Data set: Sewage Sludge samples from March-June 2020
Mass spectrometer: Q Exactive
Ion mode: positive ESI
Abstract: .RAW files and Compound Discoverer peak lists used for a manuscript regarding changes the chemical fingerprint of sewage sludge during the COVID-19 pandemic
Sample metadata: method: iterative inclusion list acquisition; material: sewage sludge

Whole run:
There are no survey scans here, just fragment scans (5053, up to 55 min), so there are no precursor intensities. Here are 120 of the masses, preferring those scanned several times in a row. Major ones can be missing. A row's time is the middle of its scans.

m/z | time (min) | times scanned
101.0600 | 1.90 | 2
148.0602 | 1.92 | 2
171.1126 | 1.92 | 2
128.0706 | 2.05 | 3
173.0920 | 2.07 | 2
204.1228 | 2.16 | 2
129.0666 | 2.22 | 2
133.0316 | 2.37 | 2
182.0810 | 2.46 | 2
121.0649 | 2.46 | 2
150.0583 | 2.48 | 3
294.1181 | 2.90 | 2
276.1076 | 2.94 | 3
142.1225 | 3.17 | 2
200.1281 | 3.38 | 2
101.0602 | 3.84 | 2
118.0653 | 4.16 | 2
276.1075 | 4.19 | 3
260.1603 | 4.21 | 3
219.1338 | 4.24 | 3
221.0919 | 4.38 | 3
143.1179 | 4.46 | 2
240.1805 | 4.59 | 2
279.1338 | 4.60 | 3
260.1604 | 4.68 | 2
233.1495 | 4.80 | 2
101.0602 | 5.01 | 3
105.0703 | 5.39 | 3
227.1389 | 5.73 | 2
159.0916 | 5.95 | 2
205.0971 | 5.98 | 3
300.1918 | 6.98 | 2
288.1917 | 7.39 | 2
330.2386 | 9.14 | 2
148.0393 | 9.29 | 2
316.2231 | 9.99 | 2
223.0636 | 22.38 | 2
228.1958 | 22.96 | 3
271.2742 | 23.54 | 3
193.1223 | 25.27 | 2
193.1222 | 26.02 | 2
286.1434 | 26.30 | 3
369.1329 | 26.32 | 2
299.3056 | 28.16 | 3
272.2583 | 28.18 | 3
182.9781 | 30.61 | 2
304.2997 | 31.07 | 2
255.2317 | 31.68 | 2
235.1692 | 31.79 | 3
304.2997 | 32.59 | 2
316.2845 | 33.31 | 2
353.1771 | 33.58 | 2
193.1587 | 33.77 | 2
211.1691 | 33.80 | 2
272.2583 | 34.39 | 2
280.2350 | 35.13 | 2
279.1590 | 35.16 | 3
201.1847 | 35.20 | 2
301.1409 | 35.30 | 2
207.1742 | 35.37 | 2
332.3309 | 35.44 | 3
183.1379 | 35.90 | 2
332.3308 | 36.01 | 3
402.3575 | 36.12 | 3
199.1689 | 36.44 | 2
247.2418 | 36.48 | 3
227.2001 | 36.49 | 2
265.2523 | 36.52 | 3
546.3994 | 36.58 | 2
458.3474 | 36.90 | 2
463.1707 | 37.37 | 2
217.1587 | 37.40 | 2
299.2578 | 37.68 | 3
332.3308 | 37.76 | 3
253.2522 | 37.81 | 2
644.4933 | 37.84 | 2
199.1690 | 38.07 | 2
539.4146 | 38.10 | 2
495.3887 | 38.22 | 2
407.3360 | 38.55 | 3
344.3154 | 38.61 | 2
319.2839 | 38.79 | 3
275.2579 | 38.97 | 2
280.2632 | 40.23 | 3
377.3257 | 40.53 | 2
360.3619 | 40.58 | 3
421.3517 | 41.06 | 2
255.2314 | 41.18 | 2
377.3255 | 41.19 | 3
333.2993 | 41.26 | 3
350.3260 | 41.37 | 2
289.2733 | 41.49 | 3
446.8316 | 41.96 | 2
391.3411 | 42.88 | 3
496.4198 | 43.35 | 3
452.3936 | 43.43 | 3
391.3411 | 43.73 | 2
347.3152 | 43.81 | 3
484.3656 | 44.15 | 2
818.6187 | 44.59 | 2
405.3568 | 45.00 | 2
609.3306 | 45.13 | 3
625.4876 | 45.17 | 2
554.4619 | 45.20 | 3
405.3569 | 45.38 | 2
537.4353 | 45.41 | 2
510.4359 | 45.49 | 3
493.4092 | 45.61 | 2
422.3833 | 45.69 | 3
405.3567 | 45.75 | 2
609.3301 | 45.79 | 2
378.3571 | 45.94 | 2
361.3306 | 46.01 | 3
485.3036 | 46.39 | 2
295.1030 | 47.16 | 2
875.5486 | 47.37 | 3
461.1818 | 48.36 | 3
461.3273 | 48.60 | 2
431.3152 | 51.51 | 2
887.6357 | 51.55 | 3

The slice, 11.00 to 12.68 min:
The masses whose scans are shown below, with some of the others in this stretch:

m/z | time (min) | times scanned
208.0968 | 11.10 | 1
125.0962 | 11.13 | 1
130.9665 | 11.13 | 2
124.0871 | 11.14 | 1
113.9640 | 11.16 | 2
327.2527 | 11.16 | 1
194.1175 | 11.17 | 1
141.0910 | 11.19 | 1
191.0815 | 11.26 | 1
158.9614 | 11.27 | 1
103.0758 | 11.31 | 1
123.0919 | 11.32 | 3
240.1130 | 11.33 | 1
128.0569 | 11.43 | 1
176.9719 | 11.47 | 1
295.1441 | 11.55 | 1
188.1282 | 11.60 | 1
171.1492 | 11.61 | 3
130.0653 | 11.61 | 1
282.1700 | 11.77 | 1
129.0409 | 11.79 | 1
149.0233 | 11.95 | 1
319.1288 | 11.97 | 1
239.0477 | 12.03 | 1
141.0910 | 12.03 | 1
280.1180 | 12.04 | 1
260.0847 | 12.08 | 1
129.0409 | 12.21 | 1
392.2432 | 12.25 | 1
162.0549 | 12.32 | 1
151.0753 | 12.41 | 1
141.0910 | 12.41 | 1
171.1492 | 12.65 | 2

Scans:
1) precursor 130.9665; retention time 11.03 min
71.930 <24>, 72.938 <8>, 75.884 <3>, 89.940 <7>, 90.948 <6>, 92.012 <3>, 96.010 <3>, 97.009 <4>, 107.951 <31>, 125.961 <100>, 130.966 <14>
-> Reads as inorganic or metal-containing ion.

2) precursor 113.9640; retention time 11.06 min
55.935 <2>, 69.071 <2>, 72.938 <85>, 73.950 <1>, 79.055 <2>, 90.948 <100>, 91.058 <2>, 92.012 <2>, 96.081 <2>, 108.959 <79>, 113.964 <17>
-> Probably not a sample metabolite as such: iron adduct ion, FeC2H4NO+.

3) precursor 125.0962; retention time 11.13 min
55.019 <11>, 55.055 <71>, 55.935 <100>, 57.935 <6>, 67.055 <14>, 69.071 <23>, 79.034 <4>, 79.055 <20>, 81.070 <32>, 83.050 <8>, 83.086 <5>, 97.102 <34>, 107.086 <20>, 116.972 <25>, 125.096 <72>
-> Ion formula C8H13O+; adduct and structure open.
Fragment ions:
  125.096: precursor
  107.086: C8H11+
  97.102: C7H13+
  83.086: C6H11+
  83.050: C5H7O+
  81.070: C6H9+
  79.055: C6H7+
  69.071: C5H9+
  67.055: C5H7+
  55.055: C4H7+
  55.019: C3H3O+

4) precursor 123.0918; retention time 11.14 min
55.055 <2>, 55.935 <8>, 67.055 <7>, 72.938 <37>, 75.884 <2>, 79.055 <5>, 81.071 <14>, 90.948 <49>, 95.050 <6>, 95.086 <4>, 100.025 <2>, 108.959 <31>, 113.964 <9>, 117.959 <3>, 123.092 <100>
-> Best ion formula, uncertain: C7H11N2+. The call may need more than this one scan. Some main peaks are unassigned, so the spectrum may be mixed.

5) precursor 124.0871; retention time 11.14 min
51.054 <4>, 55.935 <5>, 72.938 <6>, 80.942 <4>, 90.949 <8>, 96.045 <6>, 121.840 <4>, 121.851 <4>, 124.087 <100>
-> Best ion formula, uncertain: C6H10N3+. A better scan would help confirm this.

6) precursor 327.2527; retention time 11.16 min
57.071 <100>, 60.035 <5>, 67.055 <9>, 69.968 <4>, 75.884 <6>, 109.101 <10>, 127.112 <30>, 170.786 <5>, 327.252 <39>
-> Best ion formula, uncertain: C19H35O4+.
Fragment ions:
  327.252: precursor
  127.112: C8H15O+
  109.101: C8H13+
  67.055: C5H7+
  57.071: C4H9+

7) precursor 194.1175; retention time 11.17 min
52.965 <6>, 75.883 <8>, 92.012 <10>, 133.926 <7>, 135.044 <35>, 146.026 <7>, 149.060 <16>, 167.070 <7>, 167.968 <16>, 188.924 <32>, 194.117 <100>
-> Ion formula C11H16NO2+; adduct and structure open. A better scan would help confirm this.

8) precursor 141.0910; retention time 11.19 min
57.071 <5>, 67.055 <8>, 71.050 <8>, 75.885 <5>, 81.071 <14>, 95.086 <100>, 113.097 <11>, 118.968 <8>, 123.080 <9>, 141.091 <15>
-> Ion formula C8H13O2+; adduct and structure open.
Fragment ions:
  141.091: precursor
  123.080: C8H11O+
  113.097: C7H13O+
  95.086: C7H11+
  81.071: C6H9+
  71.050: C4H7O+
  67.055: C5H7+
  57.071: C4H9+

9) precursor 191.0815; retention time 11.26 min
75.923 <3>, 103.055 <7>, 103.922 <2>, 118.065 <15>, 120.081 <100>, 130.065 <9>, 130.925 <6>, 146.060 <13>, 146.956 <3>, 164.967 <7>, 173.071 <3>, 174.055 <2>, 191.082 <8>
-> Ion C10H11N2O2+, likely [M+H]+ of C10H10N2O2; structure open.
Candidates for C10H10N2O2 [M+H]+, with the chance of each:
  36% 5-benzylhydantoin, O=C1NC(=O)C(Cc2ccccc2)N1
  64% none of these
Fragment ions:
  191.082: precursor
  146.060: C9H8NO+
  130.065: C9H8N+
  120.081: C8H10N+
  118.065: C8H8N+
  103.055: C8H7+

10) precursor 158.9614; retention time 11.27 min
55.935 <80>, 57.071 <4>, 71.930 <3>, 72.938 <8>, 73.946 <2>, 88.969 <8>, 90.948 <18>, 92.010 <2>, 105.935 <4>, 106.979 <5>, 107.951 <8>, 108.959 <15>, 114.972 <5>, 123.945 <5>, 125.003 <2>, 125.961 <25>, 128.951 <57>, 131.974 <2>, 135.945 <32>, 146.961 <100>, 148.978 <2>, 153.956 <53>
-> Reads as salt cluster ion.

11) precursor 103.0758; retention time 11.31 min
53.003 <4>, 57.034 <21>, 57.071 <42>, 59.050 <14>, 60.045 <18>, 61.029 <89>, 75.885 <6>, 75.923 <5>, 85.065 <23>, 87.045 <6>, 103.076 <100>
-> Ion C5H11O2+, likely [M+H]+ of C5H10O2; structure open.
Candidates for C5H10O2 [M+H]+, with the chance of each:
  9% 2,4-dimethyloxetan-2-ol, CC1CC(C)(O)O1
  3% Isopropyl acetate, CC(=O)OC(C)C
  88% none of these
Fragment ions:
  103.076: precursor
  87.045: C4H7O2+
  85.065: C5H9O+
  61.029: C2H5O2+
  59.050: C3H7O+
  57.071: C4H9+
  57.034: C3H5O+

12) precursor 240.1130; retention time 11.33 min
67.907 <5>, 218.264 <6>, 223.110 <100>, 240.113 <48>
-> Ion C14H14N3O+, likely [M+H]+ of C14H13N3O; structure open.
Fragment ions:
  240.113: precursor
  223.110: C14H13N3+•

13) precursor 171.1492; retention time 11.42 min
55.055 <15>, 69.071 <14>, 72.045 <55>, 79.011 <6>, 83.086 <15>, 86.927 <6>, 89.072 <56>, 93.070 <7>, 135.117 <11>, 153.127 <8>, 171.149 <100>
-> Ion C9H19N2O+, likely [M+H]+ of C9H18N2O; structure open.
Candidates for C9H18N2O [M+H]+, with the chance of each:
  49% 3-Cyclohexyl-1,1-dimethylurea, CN(C)C(=O)NC1CCCCC1
  51% none of these
Fragment ions:
  171.149: precursor
  93.070: C7H9+
  89.072: C3H9N2O+
  83.086: C6H11+
  72.045: C3H6NO+
  69.071: C5H9+
  55.055: C4H7+

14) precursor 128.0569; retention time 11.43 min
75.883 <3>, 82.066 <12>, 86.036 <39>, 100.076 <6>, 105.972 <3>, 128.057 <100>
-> Likely Ammeline, Nc1nc(N)nc(O)n1 (C3H5N5O, [M+H]+).
Candidates for C3H5N5O [M+H]+, with the chance of each:
  76% Ammeline, Nc1nc(N)nc(O)n1
  24% none of these

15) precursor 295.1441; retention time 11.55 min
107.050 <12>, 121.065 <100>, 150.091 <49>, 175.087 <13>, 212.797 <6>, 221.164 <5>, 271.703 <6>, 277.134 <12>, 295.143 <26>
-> Ion C18H19N2O2+, likely [M+H]+ of C18H18N2O2; structure open.
Candidates for C18H18N2O2 [M+H]+, with the chance of each:
  22% O=C(CNCCc1ccc(O)cc1)c1c[nH]c2ccccc12 (in silico)
  78% none of these
Fragment ions:
  295.143: precursor
  277.134: C18H17N2O+
  175.087: C10H11N2O+
  150.091: C9H12NO+
  121.065: C8H9O+
  107.050: C7H7O+

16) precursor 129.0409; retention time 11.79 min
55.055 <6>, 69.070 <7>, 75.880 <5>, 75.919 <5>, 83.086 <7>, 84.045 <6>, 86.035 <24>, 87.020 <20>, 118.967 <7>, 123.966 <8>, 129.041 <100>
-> Tentatively Terbuthylazine-TP MT24 (LM1), Nc1nc(O)nc(O)n1 or a related isomer (C3H4N4O2, [M+H]+).

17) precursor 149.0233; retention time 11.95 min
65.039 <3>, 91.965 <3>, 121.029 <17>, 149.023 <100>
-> Ion formula C8H5O3+; adduct and structure open.
Fragment ions:
  149.023: precursor
  121.029: C7H5O2+
  65.039: C5H5+

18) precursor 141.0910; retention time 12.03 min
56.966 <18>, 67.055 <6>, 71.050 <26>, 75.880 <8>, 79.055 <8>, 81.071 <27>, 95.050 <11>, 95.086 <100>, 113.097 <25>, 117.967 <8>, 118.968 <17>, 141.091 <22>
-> Ion formula C8H13O2+; adduct and structure open.
Candidates, with the chance of each:
  9% 5-Oxooctanoic acid, CCCC(=O)CCCC(=O)O as [M+H-H2O]+
  4% 4-methyl-5-propyl-3H-furan-2-one, CCCC1=C(C)CC(=O)O1 as [M+H]+
  4% 2,2,4,4-Tetramethylcyclobutanedione, CC1(C)C(=O)C(C)(C)C1=O as [M+H]+
  83% none of these
Fragment ions:
  141.091: precursor
  113.097: C7H13O+
  95.086: C7H11+
  95.050: C6H7O+
  81.071: C6H9+
  79.055: C6H7+
  71.050: C4H7O+
  67.055: C5H7+

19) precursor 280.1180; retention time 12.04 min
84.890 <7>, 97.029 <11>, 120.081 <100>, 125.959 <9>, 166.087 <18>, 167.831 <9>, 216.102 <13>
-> Ion C14H18NO5+, likely [M+H]+ of C14H17NO5; structure open. Likely class: Carboxylic acids and derivatives.
Fragment ions:
  216.102: C13H14NO2+
  166.087: C9H12NO2+
  120.081: C8H10N+
  97.029: C5H5O2+

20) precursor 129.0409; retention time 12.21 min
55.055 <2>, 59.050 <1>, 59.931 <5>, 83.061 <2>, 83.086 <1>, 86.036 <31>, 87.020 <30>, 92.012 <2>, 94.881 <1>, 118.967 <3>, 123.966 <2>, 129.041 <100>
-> Tentatively Terbuthylazine-TP MT24 (LM1), Nc1nc(O)nc(O)n1 or a related isomer (C3H4N4O2, [M+H]+). Likely class: Triazines.
Candidates for C3H4N4O2 [M+H]+, with the chance of each:
  37% Terbuthylazine-TP MT24 (LM1), Nc1nc(O)nc(O)n1
  3% N=c1nc(O)ncn1O (in silico)
  60% none of these
Fragment ions:
  129.041: precursor
  87.020: C2H3N2O2+

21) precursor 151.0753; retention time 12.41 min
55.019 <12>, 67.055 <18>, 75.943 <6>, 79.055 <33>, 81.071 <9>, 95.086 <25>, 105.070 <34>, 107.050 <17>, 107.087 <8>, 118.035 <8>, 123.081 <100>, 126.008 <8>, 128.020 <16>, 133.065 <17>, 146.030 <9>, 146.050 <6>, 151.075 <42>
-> Ion formula C9H11O2+; adduct and structure open.
Candidates for C9H12O3 [M+H-H2O]+, with the chance of each:
  12% 4-(cyclopenten-1-yl)-4-oxobutanoic acid, O=C(O)CCC(=O)C1=CCCC1
  8% 3-(4-oxocyclohex-2-en-1-yl)propanoic acid, O=C(O)CCC1C=CC(=O)CC1
  80% none of these
Fragment ions:
  151.075: precursor
  133.065: C9H9O+
  123.081: C8H11O+
  107.087: C8H11+
  107.050: C7H7O+
  105.070: C8H9+
  95.086: C7H11+
  81.071: C6H9+
  79.055: C6H7+
  67.055: C5H7+
  55.019: C3H3O+

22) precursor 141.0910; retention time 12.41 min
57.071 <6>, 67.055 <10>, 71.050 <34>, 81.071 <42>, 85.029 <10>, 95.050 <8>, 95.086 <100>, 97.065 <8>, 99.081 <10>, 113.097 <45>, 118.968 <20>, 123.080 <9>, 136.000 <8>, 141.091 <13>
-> Ion formula C8H13O2+; adduct and structure open.
Candidates, with the chance of each:
  9% 5-Oxooctanoic acid, CCCC(=O)CCCC(=O)O as [M+H-H2O]+
  4% 4-methyl-5-propyl-3H-furan-2-one, CCCC1=C(C)CC(=O)O1 as [M+H]+
  4% 2,2,4,4-Tetramethylcyclobutanedione, CC1(C)C(=O)C(C)(C)C1=O as [M+H]+
  83% none of these
Fragment ions:
  141.091: precursor
  123.080: C8H11O+
  113.097: C7H13O+
  99.081: C6H11O+
  97.065: C6H9O+
  95.086: C7H11+
  95.050: C6H7O+
  85.029: C4H5O2+
  81.071: C6H9+
  71.050: C4H7O+
  67.055: C5H7+
  57.071: C4H9+

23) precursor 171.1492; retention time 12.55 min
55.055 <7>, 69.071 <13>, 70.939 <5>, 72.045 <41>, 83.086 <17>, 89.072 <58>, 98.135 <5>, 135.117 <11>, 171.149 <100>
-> Ion C9H19N2O+, likely [M+H]+ of C9H18N2O; structure open.
Candidates for C9H18N2O [M+H]+, with the chance of each:
  49% 3-Cyclohexyl-1,1-dimethylurea, CN(C)C(=O)NC1CCCCC1
  51% none of these
Fragment ions:
  171.149: precursor
  89.072: C3H9N2O+
  83.086: C6H11+
  72.045: C3H6NO+
  69.071: C5H9+
  55.055: C4H7+

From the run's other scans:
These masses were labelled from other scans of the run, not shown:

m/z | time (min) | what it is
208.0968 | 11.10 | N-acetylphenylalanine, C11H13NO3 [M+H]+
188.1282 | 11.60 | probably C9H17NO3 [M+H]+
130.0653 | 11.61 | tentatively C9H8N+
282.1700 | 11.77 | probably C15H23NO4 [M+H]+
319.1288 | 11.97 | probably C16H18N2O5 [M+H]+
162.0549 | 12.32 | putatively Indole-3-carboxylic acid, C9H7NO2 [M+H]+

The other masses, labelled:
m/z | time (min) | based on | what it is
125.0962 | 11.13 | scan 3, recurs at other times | C8H13O+ (perhaps background, or a peak's tail)
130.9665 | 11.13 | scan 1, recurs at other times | probably an inorganic or metal-containing ion (perhaps background, or a peak's tail)
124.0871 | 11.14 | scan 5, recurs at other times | tentatively C6H10N3+ (perhaps background, or a peak's tail)
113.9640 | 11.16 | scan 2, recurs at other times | probably an iron adduct ion (perhaps background, or a peak's tail)
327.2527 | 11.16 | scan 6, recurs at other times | tentatively C19H35O4+ (perhaps background, or a peak's tail)
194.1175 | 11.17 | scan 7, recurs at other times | probably C11H16NO2+ (perhaps background, or a peak's tail)
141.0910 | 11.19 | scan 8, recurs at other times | C8H13O2+ (perhaps background, or a peak's tail)
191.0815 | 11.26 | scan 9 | probably C10H10N2O2 [M+H]+
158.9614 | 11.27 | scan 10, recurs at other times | probably a salt cluster ion (perhaps background, or a peak's tail)
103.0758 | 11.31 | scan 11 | probably C5H10O2 [M+H]+
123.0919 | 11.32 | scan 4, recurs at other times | tentatively C7H11N2+ (the spectrum may be mixed) (perhaps background, or a peak's tail)
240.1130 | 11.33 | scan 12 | probably C14H13N3O [M+H]+
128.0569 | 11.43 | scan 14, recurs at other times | likely Ammeline, C3H5N5O [M+H]+ (perhaps background, or a peak's tail)
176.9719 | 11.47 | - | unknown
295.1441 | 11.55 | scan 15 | probably C18H18N2O2 [M+H]+
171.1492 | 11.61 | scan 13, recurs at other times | probably C9H18N2O [M+H]+ (perhaps background, or a peak's tail)
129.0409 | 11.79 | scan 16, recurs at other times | tentatively Terbuthylazine-TP MT24 (LM1) or an isomer, C3H4N4O2 [M+H]+ (perhaps background, or a peak's tail)
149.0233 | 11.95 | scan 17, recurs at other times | C8H5O3+ (perhaps background, or a peak's tail)
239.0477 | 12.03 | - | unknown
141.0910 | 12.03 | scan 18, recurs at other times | C8H13O2+ (perhaps background, or a peak's tail)
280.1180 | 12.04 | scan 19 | probably C14H17NO5 [M+H]+
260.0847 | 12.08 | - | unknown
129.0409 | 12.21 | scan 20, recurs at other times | tentatively Terbuthylazine-TP MT24 (LM1) or an isomer, C3H4N4O2 [M+H]+ (perhaps background, or a peak's tail)
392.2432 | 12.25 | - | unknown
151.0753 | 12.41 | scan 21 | C9H11O2+
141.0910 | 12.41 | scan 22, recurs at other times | C8H13O2+ (perhaps background, or a peak's tail)
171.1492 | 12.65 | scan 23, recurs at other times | probably C9H18N2O [M+H]+ (perhaps background, or a peak's tail)